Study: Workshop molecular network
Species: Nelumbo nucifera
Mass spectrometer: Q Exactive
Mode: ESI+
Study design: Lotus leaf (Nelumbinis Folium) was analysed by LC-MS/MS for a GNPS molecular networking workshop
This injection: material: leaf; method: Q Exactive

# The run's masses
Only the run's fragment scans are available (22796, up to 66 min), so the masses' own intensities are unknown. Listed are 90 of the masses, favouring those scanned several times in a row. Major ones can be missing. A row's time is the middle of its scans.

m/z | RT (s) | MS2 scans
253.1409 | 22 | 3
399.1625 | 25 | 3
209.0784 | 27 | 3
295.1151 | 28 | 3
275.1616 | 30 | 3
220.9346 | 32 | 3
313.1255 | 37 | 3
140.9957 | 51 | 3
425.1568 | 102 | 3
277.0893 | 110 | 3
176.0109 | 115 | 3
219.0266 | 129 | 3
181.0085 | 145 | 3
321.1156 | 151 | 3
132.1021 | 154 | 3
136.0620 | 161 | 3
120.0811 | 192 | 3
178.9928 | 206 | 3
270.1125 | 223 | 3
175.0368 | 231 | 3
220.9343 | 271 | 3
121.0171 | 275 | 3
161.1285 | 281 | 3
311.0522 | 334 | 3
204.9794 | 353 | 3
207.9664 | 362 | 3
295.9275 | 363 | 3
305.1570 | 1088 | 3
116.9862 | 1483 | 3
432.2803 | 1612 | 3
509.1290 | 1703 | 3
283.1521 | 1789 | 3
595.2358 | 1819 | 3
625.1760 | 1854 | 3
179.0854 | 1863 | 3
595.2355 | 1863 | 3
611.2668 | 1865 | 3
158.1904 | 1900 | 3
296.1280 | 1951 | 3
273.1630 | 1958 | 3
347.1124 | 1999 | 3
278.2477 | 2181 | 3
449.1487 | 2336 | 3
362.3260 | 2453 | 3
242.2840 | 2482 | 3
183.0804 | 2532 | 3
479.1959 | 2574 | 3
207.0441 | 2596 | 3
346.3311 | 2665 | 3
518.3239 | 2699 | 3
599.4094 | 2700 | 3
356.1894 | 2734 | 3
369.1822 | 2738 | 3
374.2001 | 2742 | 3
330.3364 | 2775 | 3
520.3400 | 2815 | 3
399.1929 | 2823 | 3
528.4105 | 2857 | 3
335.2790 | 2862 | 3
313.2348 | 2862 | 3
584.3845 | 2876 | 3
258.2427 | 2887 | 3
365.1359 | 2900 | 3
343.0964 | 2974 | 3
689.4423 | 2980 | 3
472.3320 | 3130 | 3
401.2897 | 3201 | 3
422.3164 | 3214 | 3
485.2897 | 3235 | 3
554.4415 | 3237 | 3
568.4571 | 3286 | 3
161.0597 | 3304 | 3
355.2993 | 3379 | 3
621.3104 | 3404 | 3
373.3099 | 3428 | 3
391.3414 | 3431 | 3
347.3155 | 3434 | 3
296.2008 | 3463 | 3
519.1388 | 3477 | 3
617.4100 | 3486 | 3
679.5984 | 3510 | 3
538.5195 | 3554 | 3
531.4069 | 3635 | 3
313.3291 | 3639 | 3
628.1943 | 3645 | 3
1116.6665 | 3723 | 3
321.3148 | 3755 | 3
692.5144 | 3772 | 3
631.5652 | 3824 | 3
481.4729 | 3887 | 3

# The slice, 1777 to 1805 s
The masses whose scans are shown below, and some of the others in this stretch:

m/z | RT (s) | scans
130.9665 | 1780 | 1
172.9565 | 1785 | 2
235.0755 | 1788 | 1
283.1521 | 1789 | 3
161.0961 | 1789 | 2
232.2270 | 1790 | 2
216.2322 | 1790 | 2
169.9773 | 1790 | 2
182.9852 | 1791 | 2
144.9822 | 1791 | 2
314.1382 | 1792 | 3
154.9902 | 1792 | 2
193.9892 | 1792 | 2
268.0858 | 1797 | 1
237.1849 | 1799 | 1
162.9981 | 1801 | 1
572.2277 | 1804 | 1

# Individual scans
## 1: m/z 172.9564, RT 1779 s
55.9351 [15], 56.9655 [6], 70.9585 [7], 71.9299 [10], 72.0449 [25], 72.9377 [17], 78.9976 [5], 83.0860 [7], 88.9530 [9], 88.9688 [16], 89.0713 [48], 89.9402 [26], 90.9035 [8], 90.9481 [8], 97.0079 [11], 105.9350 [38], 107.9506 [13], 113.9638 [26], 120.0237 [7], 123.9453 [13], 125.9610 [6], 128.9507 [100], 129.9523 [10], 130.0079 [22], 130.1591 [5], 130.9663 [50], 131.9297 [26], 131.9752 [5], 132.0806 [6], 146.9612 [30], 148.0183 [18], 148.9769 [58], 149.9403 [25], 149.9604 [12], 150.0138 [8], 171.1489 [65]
Likely inorganic or metal-containing ion. Estimated probability 0.80.

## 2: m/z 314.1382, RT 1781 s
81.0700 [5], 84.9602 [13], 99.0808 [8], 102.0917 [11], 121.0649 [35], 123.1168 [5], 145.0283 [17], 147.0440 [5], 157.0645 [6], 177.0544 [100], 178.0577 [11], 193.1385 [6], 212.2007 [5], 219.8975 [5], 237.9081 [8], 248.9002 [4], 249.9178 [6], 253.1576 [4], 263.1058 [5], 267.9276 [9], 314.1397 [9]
Tentative: feruloyltyramine (C18H19NO4, [M+H]+), COc1cc(C=CC(O)=NCCc2ccc(O)cc2)ccc1O, or a close isomer.
Peak assignments:
- 121.0649 C8H9O+
- 145.0283 C9H5O2+
- 177.0544 C10H9O3+
- 314.1397 precursor

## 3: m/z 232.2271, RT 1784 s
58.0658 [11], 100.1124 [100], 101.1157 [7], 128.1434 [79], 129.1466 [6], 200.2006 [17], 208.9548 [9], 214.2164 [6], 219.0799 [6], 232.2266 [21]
Best ion formula, uncertain: C13H30NO2+. Estimated probability 0.84.
Peak assignments:
- 58.0658 C3H8N+
- 100.1124 C6H14N+
- 128.1434 C8H18N+
- 200.2006 C12H26NO+
- 214.2164 C13H28NO+
- 232.2266 precursor

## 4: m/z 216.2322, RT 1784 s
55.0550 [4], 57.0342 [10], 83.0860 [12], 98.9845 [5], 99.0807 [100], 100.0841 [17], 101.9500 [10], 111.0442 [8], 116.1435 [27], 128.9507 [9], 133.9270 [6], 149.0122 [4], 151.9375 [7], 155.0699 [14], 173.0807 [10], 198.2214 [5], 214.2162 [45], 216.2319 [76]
C13H30NO+; most likely C13H29NO as [M+H]+. No structure assigned. Estimated probability 0.82.
Peak assignments:
- 55.0550 C4H7+
- 57.0342 C3H5O+
- 83.0860 C6H11+
- 99.0807 C6H11O+
- 116.1435 C7H18N+
- 198.2214 C13H28N+
- 216.2319 precursor

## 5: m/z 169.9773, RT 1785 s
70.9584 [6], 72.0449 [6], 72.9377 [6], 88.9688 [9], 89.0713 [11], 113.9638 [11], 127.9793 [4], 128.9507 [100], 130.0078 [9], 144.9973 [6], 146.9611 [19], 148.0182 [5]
Reads as iron adduct ion (FeC4H6N2O2+). Estimated probability 0.96.

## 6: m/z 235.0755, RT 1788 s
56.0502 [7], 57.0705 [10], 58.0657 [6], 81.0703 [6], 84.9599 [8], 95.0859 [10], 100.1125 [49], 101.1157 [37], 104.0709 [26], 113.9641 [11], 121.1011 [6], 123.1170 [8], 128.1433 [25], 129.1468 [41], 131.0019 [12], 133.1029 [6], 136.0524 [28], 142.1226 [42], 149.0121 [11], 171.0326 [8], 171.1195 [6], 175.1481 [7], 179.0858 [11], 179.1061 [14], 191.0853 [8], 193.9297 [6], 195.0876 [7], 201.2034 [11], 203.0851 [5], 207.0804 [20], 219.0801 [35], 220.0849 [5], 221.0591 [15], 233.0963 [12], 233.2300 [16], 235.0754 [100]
Composition C16H11O2+; not identified further. May be an in-source fragment.

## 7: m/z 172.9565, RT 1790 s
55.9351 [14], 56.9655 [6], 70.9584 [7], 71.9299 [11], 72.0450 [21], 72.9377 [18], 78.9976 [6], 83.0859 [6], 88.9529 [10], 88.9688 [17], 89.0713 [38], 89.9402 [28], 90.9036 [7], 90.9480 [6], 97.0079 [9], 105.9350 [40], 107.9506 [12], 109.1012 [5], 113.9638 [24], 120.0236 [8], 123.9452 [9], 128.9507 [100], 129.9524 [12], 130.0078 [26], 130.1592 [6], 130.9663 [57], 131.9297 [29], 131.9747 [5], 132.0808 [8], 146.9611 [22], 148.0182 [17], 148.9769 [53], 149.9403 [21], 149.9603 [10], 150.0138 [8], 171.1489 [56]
Likely inorganic or metal-containing ion. Estimated probability 0.80.

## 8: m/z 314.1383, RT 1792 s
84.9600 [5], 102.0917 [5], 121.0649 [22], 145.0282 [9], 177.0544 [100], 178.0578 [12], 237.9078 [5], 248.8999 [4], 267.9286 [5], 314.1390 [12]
Composition C18H20NO4+; not identified further. Estimated probability 1.00.
Peak assignments:
- 102.0917 C5H12NO+
- 121.0649 C8H9O+
- 145.0282 C9H5O2+
- 177.0544 C10H9O3+
- 314.1390 precursor

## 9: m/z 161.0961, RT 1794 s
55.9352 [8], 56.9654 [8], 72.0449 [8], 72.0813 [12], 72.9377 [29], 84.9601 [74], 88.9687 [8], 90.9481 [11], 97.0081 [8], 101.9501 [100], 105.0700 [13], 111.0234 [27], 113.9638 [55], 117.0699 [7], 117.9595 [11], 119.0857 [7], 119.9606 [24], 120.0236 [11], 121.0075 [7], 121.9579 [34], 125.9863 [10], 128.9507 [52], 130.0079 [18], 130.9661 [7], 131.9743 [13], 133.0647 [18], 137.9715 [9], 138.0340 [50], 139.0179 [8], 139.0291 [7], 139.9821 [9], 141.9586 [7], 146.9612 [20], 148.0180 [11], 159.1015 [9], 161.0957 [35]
Best ion formula, uncertain: C11H13O+. This spectrum alone may not be enough to confirm it. Some main peaks are unassigned, so the spectrum may be mixed.

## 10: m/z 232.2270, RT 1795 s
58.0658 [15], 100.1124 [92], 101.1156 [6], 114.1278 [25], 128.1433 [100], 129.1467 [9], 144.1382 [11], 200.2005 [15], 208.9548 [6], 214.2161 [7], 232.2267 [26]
Best ion formula, uncertain: C13H30NO2+. Estimated probability 0.84.
Peak assignments:
- 58.0658 C3H8N+
- 100.1124 C6H14N+
- 114.1278 C7H16N+
- 128.1433 C8H18N+
- 144.1382 C8H18NO+
- 200.2005 C12H26NO+
- 214.2161 C13H28NO+
- 232.2267 precursor

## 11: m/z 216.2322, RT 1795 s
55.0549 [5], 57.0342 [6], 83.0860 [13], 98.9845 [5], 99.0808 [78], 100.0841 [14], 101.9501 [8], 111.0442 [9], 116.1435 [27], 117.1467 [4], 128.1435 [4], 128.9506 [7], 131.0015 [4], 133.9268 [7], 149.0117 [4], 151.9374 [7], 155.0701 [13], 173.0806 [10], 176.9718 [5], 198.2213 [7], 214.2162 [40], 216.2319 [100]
C13H30NO+; most likely C13H29NO as [M+H]+. No structure assigned. Estimated probability 0.83.
Peak assignments:
- 55.0549 C4H7+
- 57.0342 C3H5O+
- 83.0860 C6H11+
- 99.0808 C6H11O+
- 116.1435 C7H18N+
- 128.1435 C8H18N+
- 198.2213 C13H28N+
- 216.2319 precursor

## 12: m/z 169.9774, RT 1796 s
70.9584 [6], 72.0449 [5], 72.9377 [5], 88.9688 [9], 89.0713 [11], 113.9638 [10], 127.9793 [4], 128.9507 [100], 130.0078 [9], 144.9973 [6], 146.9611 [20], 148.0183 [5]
Likely inorganic or metal-containing ion. Estimated probability 0.80.

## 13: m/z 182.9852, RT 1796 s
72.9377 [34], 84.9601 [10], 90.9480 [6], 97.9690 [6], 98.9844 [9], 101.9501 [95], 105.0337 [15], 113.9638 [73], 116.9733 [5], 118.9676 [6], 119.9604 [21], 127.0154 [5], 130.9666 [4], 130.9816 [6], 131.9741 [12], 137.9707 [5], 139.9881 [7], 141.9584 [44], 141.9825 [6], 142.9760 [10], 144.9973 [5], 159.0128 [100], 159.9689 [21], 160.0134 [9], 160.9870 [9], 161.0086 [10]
Likely inorganic or metal-containing ion. Estimated probability 0.80.

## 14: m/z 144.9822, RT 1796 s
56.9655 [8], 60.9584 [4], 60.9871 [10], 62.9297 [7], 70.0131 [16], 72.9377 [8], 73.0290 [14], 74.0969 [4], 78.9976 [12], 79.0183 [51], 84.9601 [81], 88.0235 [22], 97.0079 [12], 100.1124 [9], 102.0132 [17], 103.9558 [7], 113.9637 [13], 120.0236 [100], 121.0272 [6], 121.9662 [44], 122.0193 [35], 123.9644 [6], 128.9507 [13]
Losses from the precursor: C2H4O2 to 84.9601. No formula scored well. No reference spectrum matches.

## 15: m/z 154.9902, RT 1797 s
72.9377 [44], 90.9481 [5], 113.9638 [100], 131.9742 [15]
Likely inorganic or metal-containing ion. Estimated probability 0.80.

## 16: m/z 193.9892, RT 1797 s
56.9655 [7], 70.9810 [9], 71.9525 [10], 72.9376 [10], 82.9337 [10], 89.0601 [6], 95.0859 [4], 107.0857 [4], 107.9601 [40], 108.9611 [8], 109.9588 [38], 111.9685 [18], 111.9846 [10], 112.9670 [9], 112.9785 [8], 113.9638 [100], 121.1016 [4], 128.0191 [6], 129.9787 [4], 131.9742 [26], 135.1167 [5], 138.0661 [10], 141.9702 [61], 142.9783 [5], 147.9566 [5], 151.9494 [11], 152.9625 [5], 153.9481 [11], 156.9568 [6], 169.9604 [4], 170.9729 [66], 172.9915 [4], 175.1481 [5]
Likely inorganic or metal-containing ion. Estimated probability 0.80.

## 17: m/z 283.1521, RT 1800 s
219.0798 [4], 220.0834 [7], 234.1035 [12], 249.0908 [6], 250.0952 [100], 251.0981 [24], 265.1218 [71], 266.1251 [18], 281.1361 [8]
Reads as calcium adduct ion (CaC13H27N2S+). Estimated probability 0.63.

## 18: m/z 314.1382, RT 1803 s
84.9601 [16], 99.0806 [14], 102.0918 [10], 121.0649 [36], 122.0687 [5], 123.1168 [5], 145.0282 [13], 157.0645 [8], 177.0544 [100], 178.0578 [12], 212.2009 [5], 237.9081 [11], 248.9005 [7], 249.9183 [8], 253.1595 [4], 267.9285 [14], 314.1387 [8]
feruloyltyramine, COc1cc(C=CC(=O)NCCc2ccc(O)cc2)ccc1O or a close isomer (C18H19NO4, [M+H]+). Estimated probability 0.97.
Candidates for C18H19NO4 [M+H]+, with the chance of each:
- feruloyltyramine, COc1cc(C=CC(=O)NCCc2ccc(O)cc2)ccc1O, p=0.25
- not listed, p=0.75
Peak assignments:
- 99.0806 C6H11O+
- 102.0918 C5H12NO+
- 121.0649 C8H9O+
- 123.1168 C9H15+
- 145.0282 C9H5O2+
- 157.0645 C11H9O+
- 177.0544 C10H9O3+
- 314.1387 precursor

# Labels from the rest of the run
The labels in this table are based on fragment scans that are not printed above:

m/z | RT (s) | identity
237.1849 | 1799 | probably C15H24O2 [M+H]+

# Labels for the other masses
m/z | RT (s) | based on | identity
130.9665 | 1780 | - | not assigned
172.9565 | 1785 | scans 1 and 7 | probably an inorganic or metal-containing ion
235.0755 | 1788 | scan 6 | probably C16H11O2+
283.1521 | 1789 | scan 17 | probably a calcium adduct ion
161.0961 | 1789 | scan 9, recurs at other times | tentatively C11H13O+ (the spectrum may be mixed) (perhaps background, or a peak's tail)
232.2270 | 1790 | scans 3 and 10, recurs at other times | tentatively C13H30NO2+ (perhaps background, or a peak's tail)
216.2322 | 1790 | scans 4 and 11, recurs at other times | probably C13H29NO [M+H]+ (perhaps background, or a peak's tail)
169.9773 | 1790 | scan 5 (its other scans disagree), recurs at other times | probably an iron adduct ion (perhaps background, or a peak's tail)
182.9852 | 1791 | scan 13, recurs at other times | probably an inorganic or metal-containing ion (perhaps background, or a peak's tail)
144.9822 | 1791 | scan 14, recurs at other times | not assigned (perhaps background, or a peak's tail)
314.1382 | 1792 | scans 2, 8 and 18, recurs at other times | feruloyltyramine or an isomer, C18H19NO4 [M+H]+ (perhaps background, or a peak's tail)
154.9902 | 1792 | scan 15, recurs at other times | probably an inorganic or metal-containing ion (perhaps background, or a peak's tail)
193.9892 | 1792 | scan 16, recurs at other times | probably an inorganic or metal-containing ion (perhaps background, or a peak's tail)
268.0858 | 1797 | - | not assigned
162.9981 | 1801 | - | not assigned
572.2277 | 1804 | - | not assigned